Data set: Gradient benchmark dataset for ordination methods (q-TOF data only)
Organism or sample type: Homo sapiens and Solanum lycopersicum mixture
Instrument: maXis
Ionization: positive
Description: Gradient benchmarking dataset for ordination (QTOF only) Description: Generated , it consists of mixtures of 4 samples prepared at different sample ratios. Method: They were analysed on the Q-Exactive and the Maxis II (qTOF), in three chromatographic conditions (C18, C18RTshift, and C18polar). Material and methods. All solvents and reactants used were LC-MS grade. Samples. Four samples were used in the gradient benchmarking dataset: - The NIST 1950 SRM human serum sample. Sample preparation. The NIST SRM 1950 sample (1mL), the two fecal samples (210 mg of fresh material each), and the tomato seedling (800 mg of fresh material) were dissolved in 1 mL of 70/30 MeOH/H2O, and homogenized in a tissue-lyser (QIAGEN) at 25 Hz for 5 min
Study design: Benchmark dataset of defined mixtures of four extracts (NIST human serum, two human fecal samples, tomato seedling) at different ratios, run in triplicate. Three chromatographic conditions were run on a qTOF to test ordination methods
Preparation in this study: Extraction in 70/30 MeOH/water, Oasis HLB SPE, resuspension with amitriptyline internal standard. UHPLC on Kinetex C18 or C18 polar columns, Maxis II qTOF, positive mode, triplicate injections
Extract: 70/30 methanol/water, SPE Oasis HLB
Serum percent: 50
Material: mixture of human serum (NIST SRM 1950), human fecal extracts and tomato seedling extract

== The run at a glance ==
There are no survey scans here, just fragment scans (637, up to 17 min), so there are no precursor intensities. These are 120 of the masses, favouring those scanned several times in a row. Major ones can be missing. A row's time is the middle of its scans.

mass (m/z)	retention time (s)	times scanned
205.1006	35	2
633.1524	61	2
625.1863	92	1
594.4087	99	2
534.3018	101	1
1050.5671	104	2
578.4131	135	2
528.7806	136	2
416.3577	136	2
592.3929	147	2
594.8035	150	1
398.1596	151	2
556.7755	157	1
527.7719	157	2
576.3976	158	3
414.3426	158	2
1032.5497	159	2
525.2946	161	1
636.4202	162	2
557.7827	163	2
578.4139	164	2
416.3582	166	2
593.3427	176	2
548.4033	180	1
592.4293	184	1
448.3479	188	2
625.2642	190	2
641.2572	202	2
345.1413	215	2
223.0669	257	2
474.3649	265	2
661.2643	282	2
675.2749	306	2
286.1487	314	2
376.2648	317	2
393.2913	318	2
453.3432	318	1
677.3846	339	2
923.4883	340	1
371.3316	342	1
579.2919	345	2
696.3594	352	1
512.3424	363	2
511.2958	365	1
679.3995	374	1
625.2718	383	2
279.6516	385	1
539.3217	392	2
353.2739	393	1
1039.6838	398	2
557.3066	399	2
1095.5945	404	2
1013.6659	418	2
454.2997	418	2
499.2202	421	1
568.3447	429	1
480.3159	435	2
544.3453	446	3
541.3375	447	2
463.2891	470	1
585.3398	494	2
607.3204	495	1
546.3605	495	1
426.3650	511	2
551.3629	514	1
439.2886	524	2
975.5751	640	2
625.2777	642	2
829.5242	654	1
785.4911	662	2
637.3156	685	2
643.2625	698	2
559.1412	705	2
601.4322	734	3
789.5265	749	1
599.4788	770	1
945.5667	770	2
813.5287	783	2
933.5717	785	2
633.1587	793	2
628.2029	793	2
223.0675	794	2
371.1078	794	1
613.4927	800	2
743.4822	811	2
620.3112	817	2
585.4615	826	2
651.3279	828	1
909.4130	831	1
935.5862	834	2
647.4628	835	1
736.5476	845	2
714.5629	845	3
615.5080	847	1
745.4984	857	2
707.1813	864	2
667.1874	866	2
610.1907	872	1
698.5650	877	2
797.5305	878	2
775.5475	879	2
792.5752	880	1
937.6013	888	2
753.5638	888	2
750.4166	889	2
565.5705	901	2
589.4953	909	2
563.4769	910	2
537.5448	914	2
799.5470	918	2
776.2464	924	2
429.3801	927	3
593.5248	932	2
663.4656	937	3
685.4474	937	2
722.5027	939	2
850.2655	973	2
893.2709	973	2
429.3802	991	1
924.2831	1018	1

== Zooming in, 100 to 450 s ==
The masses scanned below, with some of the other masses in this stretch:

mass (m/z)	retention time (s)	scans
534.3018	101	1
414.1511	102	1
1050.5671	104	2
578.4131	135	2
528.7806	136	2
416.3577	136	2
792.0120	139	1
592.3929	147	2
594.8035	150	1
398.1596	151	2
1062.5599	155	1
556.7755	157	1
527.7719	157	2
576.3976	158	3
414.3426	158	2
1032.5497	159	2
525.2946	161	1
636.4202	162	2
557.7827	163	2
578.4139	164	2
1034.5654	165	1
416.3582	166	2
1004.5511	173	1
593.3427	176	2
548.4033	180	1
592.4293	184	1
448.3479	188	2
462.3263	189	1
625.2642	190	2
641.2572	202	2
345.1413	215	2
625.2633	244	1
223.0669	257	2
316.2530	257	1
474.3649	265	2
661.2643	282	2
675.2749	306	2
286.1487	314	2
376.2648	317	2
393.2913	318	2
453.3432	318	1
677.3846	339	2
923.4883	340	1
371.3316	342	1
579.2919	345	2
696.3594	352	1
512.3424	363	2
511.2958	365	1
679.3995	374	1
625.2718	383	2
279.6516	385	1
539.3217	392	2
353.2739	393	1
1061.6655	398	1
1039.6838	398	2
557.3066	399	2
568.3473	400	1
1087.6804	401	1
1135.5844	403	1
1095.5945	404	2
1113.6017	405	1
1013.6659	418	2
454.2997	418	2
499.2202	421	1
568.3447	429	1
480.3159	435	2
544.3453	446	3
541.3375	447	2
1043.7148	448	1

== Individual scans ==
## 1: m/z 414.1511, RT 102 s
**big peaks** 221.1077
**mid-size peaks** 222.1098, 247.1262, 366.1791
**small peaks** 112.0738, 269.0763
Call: Ion formula probably C21H24N3O4S+. This scan alone may not settle the call.
Peak assignments: 366.1791: C21H24N3O3+ (OS lost); 269.0763: C15H13N2OS+; 247.1262: C14H19N2S+; 221.1077: C15H13N2+; 112.0738: C6H10NO+

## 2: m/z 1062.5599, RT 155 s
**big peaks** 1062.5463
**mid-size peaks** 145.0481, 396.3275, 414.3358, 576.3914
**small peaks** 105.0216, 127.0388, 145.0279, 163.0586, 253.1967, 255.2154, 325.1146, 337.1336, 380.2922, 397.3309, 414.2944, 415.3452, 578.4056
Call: Ion formula probably C51H84NO22+. This scan alone may not settle the call.
Peak assignments: 1062.5463: C51H84NO22+ precursor; 414.3358: C27H44NO2+; 396.3275: C27H42NO+; 380.2922: C26H38NO+; 325.1146: C12H21O10+; 253.1967: C19H25+; 163.0586: C6H11O5+; 145.0481: C6H9O4+; 145.0279: C9H5O2+; 127.0388: C6H7O3+

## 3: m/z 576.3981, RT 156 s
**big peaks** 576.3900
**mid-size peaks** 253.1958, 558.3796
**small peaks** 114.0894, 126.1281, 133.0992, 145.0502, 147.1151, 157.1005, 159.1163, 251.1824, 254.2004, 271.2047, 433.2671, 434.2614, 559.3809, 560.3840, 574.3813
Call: Ion formula probably C33H54NO7+.
Candidates for C33H53NO7 [M+H]+, with the chance of each: 3beta-{O-glucopyranosyloxy}-22alphaN-spirosol-5-ene, CC1CCC2(NC1)OC1CC3C4CC=C5CC(OC6OC(CO)C(O)C(O)C6O)CCC5(C)C4CCC3(C)C1C2C: 50%; something else: 50%
Peak assignments: 576.3900: C33H54NO7+ precursor; 558.3796: C33H52NO6+ (H2O lost); 271.2047: C19H27O+; 253.1958: C19H25+; 251.1824: C12H27O5+; 159.1163: C12H15+; 157.1005: C12H13+; 147.1151: C11H15+; 145.0502: C6H9O4+; 133.0992: C10H13+; 126.1281: C8H16N+; 114.0894: C6H12NO+

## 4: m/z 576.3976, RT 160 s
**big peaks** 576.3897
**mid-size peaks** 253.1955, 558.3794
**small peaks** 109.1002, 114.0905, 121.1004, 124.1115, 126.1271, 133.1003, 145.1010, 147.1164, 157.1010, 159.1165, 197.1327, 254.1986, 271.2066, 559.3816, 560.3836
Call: [M+H]+ of C33H53NO7; a weak lead is 3beta-{O-glucopyranosyloxy}-22alphaN-spirosol-5-ene, CC1CCC2(NC1)OC1CC3C4CC=C5CC(OC6OC(CO)C(O)C(O)C6O)CCC5(C)C4CCC3(C)C1C2C or something close to it.
Peak assignments: 576.3897: C33H54NO7+ precursor; 558.3794: C33H52NO6+ (H2O lost); 271.2066: C19H27O+; 253.1955: C19H25+; 197.1327: C15H17+; 159.1165: C12H15+; 157.1010: C12H13+; 147.1164: C11H15+; 145.1010: C11H13+; 133.1003: C10H13+; 126.1271: C8H16N+; 124.1115: C8H14N+; 121.1004: C9H13+; 114.0905: C6H12NO+; 109.1002: C8H13+

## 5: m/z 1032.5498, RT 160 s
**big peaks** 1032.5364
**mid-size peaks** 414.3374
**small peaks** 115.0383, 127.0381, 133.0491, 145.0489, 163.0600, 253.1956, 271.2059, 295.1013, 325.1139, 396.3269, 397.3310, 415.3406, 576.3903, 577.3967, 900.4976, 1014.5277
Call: Likely formula C50H81NO21 ([M+H]+, ion C50H82NO21+). Class: Steroids and steroid derivatives.
Candidates for C50H81NO21 [M+H]+, with the chance of each: Dehydrotomatine, CC1CCC2(NC1)OC1CC3C4CC=C5CC(OC6OC(CO)C(OC7OC(CO)C(O)C(OC8OCC(O)C(O)C8O)C7OC7OC(CO)C(O)C(O)C7O)C(O)C6O)CCC5(C)C4CCC3(C)C1C2C: 29%; CC1CCC2(C)C(=NC1)OC1CC3C4CCC5CC(OC6OC(CO)C(OC7OC(CO)C(O)C(OC8OCC(O)C(O)C8O)C7OC7OC(CO)C(O)C(O)C7O)C(O)C6O)CCC5(C)C4CCC3(C)C12: 9%; CC1CC(O)C2C(C)C3C(CC4C5CC=C6CC(OC7OC(CO)C(OC8OC(CO)C(O)C(OC9OCC(O)C(O)C9O)C8OC8OC(CO)C(O)C(O)C8O)C(O)C7O)CCC6(C)C5CCC43C)N2C1: 6%; something else: 56%
Peak assignments: 1032.5364: C50H82NO21+ precursor; 1014.5277: C50H80NO20+ (H2O lost); 900.4976: C45H74NO17+; 577.3967: C30H57O10+; 576.3903: C33H54NO7+; 414.3374: C27H44NO2+; 396.3269: C27H42NO+; 325.1139: C12H21O10+; 295.1013: C11H19O9+; 271.2059: C19H27O+; 253.1956: C19H25+; 163.0600: C6H11O5+; 145.0489: C6H9O4+; 133.0491: C5H9O4+; 127.0381: C6H7O3+; 115.0383: C5H7O3+

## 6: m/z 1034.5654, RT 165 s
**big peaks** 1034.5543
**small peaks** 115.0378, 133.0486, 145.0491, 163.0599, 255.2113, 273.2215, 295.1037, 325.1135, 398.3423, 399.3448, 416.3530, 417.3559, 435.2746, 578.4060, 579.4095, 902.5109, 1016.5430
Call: [M+H]+ of C50H83NO21; probably Tomatine, CC1CCC2(NC1)OC1CC3C4CCC5CC(OC6OC(CO)C(OC7OC(CO)C(O)C(OC8OCC(O)C(O)C8O)C7OC7OC(CO)C(O)C(O)C7O)C(O)C6O)CCC5(C)C4CCC3(C)C1C2C or a near isomer.
Peak assignments: 1034.5543: C50H84NO21+ precursor; 1016.5430: C50H82NO20+ (H2O lost); 902.5109: C45H76NO17+; 578.4060: C33H56NO7+; 435.2746: C25H39O6+; 416.3530: C27H46NO2+; 398.3423: C27H44NO+; 325.1135: C12H21O10+; 295.1037: C11H19O9+; 273.2215: C19H29O+; 255.2113: C19H27+; 163.0599: C6H11O5+; 145.0491: C6H9O4+; 133.0486: C5H9O4+; 115.0378: C5H7O3+

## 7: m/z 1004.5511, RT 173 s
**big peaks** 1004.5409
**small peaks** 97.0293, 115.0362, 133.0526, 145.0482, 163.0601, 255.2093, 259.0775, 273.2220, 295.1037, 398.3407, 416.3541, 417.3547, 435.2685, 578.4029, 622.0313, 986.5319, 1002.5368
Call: Likely formula C49H81NO20 ([M+H]+, ion C49H82NO20+). This scan alone may not settle the call.
Peak assignments: 986.5319: C49H80NO19+ (H2O lost); 578.4029: C33H56NO7+; 435.2685: C32H35O+; 416.3541: C27H46NO2+; 398.3407: C27H44NO+; 295.1037: C11H19O9+; 273.2220: C19H29O+; 259.0775: C18H11O2+; 255.2093: C19H27+; 163.0601: C6H11O5+; 145.0482: C6H9O4+; 97.0293: C5H5O2+

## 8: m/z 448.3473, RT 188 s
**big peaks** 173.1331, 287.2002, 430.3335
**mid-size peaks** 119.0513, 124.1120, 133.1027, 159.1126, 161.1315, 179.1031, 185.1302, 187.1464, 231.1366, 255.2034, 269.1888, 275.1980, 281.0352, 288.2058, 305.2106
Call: Ion formula probably C27H46NO4+.
Candidates for C27H42O4 [M+NH4]+, with the chance of each: Ruscogenin, CC1CCC2(OC1)OC1CC3C4CC=C5CC(O)CC(O)C5(C)C4CCC3(C)C1C2C: 9%; Solagenin, CC1CCC2(OC1)OC1CC3C4CC(O)C5CC(=O)CCC5(C)C4CCC3(C)C1C2C: 4%; something else: 87%
Peak assignments: 430.3335: C27H44NO3+ (H2O lost); 305.2106: C19H29O3+; 287.2002: C19H27O2+; 275.1980: C18H27O2+; 231.1366: C15H19O2+; 187.1464: C14H19+; 185.1302: C14H17+; 173.1331: C13H17+; 161.1315: C12H17+; 133.1027: C10H13+; 124.1120: C8H14N+

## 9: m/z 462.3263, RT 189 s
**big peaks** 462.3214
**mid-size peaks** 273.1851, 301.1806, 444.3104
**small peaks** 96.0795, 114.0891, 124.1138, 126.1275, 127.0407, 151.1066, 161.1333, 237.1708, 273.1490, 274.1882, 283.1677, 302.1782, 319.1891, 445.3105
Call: Ion formula probably C27H44NO5+. This scan alone may not settle the call.
Peak assignments: 462.3214: C27H44NO5+ precursor; 444.3104: C27H42NO4+ (H2O lost); 319.1891: C19H27O4+; 302.1782: C18H24NO3+; 301.1806: C19H25O3+; 273.1851: C18H25O2+; 273.1490: C17H21O3+; 237.1708: C11H25O5+; 161.1333: C12H17+; 126.1275: C8H16N+; 124.1138: C8H14N+; 96.0795: C6H10N+

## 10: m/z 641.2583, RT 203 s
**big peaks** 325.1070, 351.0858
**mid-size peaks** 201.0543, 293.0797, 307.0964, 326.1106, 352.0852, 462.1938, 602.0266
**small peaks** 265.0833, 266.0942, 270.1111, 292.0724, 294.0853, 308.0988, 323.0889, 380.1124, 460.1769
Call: Likely formula C35H36N4O8 ([M+H]+, ion C35H37N4O8+).
Peak assignments: 201.0543: C12H9O3+

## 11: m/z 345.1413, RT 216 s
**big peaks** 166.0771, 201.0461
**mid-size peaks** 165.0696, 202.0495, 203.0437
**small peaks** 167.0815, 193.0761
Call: Likely De(carboxymethoxy) cetirizine acetic acid, O=C(O)CN1CCN(C(c2ccccc2)c2ccc(Cl)cc2)CC1 (C19H21ClN2O2, [M+H]+). Class: Benzene and substituted derivatives.
Candidates for C19H21ClN2O2 [M+H]+, with the chance of each: De(carboxymethoxy) cetirizine acetic acid, O=C(O)CN1CCN(C(c2ccccc2)c2ccc(Cl)cc2)CC1: 78%; something else: 22%
Peak assignments: 201.0461: C13H10Cl+; 165.0696: C13H9+

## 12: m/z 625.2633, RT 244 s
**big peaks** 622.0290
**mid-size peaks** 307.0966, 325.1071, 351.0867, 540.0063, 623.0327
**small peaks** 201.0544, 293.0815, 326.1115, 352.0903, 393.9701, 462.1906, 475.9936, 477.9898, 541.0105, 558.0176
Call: The ion is C36H37N2O8+. Much of the strong signal is not assigned to this ion.

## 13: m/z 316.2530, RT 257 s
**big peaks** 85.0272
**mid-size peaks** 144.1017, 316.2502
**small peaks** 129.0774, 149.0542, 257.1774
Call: The ion is C17H34NO4+. Class: Fatty Acyls.
Peak assignments: 316.2502: C17H34NO4+ precursor; 257.1774: C14H25O4+ (C3H9N lost); 144.1017: C7H14NO2+; 85.0272: C4H5O2+

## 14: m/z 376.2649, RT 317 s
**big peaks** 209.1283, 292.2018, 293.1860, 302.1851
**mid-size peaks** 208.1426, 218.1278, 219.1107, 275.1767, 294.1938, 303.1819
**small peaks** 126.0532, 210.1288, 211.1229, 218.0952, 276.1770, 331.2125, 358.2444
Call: [M+H]+ of C21H33N3O3; a weak lead is CC(C)(C)C(=O)Nc1cc(NC(=O)C(C)(C)C)cc(NC(=O)C(C)(C)C)c1 or something close to it. Class: Benzene and substituted derivatives.
Candidates for C21H33N3O3 [M+H]+, with the chance of each: CC(C)(C)C(=O)Nc1cc(NC(=O)C(C)(C)C)cc(NC(=O)C(C)(C)C)c1: 40%; something else: 60%
Peak assignments: 358.2444: C21H32N3O2+ (H2O lost); 302.1851: C17H24N3O2+ (C4H10O lost); 293.1860: C16H25N2O3+ (C5H9N lost); 292.2018: C16H26N3O2+ (C5H8O lost); 276.1770: C20H22N+; 275.1767: C16H23N2O2+; 219.1107: C12H15N2O2+; 218.1278: C12H16N3O+; 209.1283: C11H17N2O2+; 208.1426: C11H18N3O+; 126.0532: C6H8NO2+

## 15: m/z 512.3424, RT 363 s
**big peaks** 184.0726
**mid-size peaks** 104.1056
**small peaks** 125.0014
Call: A weak lead: LPC 16:0;O, C24H50NO8P, [M+H]+.
Peak assignments: 184.0726: C5H15NO4P+; 125.0014: C2H6O4P+; 104.1056: C5H14NO+

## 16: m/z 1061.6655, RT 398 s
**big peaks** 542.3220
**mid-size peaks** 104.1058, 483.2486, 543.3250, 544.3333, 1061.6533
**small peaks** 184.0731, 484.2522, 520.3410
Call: Ion formula probably C52H100N2NaO14P2+. Much of the strong signal is not assigned to this ion.

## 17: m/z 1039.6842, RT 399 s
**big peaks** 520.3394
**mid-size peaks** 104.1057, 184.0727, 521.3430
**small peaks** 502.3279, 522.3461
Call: Ion formula probably C52H101N2O14P2+. This scan alone may not settle the call. Much of the strong signal is not assigned to this ion.

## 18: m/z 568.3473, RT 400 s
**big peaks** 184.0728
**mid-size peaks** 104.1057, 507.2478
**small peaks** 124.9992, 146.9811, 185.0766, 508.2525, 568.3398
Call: Likely the lipid LPC 22:6 (C30H50NO7P, [M+H]+).
Peak assignments: 568.3398: C30H51NO7P+ precursor; 184.0728: C5H15NO4P+; 124.9992: C2H6O4P+; 104.1057: C5H14NO+

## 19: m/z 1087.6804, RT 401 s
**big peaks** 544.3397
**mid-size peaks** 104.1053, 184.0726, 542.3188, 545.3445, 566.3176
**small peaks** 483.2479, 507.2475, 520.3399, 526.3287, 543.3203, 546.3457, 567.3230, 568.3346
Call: The ion is C56H101N2O14P2+. Much of the strong signal is not assigned to this ion.

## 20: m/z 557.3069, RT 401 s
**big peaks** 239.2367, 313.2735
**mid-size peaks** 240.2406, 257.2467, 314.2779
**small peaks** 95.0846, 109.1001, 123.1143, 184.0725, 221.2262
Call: A weak lead: SQMG 16:0, C25H48O11S, [M+H]+.
Peak assignments: 313.2735: C19H37O3+; 257.2467: C16H33O2+; 239.2367: C16H31O+; 221.2262: C16H29+; 109.1001: C8H13+; 95.0846: C7H11+

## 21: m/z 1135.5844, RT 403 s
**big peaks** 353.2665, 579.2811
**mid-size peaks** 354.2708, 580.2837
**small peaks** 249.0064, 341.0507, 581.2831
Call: Comes out with scan 20, and together they fit one molecule, C25H48O11S, as [M+H]+ there and [2M+Na]+ here. The ion is then C50H96NaO22S2+.

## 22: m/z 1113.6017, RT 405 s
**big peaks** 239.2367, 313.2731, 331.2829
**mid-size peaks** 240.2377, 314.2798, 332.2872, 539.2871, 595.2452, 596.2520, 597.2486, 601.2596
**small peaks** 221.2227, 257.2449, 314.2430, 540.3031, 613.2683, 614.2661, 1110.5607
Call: Likely formula C25H48O11S ([2M+H]+, ion C50H97O22S2+). This ion alone may not settle the call.
Peak assignments: 331.2829: C19H39O4+; 313.2731: C19H37O3+; 257.2449: C16H33O2+; 239.2367: C16H31O+

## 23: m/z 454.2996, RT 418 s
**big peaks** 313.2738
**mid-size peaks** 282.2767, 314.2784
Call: Likely the lipid LPE 16:0 (C21H44NO7P, [M+H]+).
Peak assignments: 313.2738: C19H37O3+; 282.2767: C18H36NO+

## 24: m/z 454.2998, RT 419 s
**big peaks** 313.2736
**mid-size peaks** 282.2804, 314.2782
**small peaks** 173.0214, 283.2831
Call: Likely the lipid LPE 16:0 (C21H44NO7P, [M+H]+).
Peak assignments: 313.2736: C19H37O3+; 282.2804: C18H36NO+

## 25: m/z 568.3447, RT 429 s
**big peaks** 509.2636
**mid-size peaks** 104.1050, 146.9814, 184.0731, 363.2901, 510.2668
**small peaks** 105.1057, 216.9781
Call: A weak lead: LPC 22:6, C30H50NO7P, [M+H]+. This scan alone may not settle the call.
Peak assignments: 509.2636: C27H42O7P+ (C3H9N lost); 363.2901: C23H39O3+; 184.0731: C5H15NO4P+

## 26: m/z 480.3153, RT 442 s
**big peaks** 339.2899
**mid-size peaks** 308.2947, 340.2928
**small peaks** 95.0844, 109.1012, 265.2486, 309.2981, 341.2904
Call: Likely formula C23H46NO7P ([M+H]+, ion C23H47NO7P+).
Peak assignments: 339.2899: C21H39O3+; 308.2947: C20H38NO+; 109.1012: C8H13+; 95.0844: C7H11+

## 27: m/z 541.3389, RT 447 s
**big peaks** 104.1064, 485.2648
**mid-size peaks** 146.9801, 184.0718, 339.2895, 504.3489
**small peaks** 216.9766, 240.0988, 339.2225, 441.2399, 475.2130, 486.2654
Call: Ion formula probably C30H45N4O5+. The call may need more than this one scan. Much of the strong signal is not assigned to this ion.

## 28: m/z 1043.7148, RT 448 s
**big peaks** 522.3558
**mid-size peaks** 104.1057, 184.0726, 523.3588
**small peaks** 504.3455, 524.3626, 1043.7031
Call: The ion is C52H105N2O14P2+. Much of the strong signal is not assigned to this ion.

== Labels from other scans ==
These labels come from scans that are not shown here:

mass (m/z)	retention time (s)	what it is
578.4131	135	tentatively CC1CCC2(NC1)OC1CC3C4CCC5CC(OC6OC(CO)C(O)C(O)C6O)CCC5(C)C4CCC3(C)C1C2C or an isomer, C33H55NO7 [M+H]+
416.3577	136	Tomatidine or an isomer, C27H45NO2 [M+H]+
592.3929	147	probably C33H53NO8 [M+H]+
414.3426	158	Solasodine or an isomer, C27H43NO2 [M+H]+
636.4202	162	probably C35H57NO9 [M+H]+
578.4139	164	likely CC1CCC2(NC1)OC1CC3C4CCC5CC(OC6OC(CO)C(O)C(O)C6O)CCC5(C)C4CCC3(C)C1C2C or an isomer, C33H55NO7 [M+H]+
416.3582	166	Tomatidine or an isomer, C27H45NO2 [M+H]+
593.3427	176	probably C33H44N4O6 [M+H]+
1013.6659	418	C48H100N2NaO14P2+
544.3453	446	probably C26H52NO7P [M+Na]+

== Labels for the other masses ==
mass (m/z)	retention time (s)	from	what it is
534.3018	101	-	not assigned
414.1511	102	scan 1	tentatively C21H24N3O4S+
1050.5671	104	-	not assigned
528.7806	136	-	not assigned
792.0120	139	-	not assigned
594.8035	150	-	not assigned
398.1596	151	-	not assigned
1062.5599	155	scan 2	tentatively C51H84NO22+
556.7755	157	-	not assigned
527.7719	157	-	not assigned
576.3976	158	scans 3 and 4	tentatively 3beta-{O-glucopyranosyloxy}-22alphaN-spirosol-5-ene or an isomer, C33H53NO7 [M+H]+
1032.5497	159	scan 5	probably C50H81NO21 [M+H]+
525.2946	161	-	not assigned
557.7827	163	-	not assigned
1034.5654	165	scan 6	likely Tomatine or an isomer, C50H83NO21 [M+H]+
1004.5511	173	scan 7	probably C49H81NO20 [M+H]+
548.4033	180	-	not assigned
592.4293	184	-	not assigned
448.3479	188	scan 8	tentatively C27H46NO4+
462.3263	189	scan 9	tentatively C27H44NO5+
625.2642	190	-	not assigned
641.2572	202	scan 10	probably C35H36N4O8 [M+H]+
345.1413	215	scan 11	likely De(carboxymethoxy) cetirizine acetic acid, C19H21ClN2O2 [M+H]+
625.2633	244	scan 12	probably C36H37N2O8+ (the spectrum may be mixed)
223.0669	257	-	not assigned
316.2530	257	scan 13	C17H34NO4+
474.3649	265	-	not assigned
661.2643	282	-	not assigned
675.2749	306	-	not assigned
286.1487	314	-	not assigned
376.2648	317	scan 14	tentatively CC(C)(C)C(=O)Nc1cc(NC(=O)C(C)(C)C)cc(NC(=O)C(C)(C)C)c1 or an isomer, C21H33N3O3 [M+H]+, usually a lab contaminant
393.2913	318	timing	probably [M+NH4]+ of the molecule that gives 376.2648 (C21H33N3O3), usually a lab contaminant
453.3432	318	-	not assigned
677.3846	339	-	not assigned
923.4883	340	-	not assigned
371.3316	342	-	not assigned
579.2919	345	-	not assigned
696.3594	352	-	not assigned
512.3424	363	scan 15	tentatively LPC 16:0;O, C24H50NO8P [M+H]+
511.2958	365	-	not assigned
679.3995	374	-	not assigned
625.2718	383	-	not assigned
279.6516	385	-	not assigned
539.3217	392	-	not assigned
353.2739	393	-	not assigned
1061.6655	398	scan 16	tentatively C52H100N2NaO14P2+ (the spectrum may be mixed)
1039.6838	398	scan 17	tentatively C52H101N2O14P2+ (the spectrum may be mixed)
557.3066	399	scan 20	tentatively SQMG 16:0, C25H48O11S [M+H]+
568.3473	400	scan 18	likely LPC 22:6, C30H50NO7P [M+H]+
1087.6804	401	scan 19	probably C56H101N2O14P2+ (the spectrum may be mixed)
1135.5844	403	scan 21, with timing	probably [2M+Na]+ of the molecule that gives 557.3066 (tentatively SQMG 16:0)
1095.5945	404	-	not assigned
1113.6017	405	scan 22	probably C25H48O11S [2M+H]+
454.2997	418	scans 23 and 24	likely LPE 16:0, C21H44NO7P [M+H]+
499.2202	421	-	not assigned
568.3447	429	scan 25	tentatively LPC 22:6, C30H50NO7P [M+H]+
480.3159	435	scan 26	probably C23H46NO7P [M+H]+
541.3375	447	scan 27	tentatively C30H45N4O5+ (the spectrum may be mixed)
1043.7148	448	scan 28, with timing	probably [2M+H]+ of the molecule that gives 544.3453 (C26H52NO7P)

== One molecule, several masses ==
- At 317 s, 2 masses probably come from one molecule, tentatively CC(C)(C)C(=O)Nc1cc(NC(=O)C(C)(C)C)cc(NC(=O)C(C)(C)C)c1 or an isomer (C21H33N3O3), usually a lab contaminant: 376.2648 [M+H]+ and 393.2913 [M+NH4]+.
- At 399 s, 2 masses probably come from one molecule, tentatively SQMG 16:0 (C25H48O11S): 557.3066 [M+H]+ and 1135.5844 [2M+Na]+.
- At 446 s, 2 masses probably come from one molecule, C26H52NO7P: 544.3453 [M+Na]+ and 1043.7148 [2M+H]+.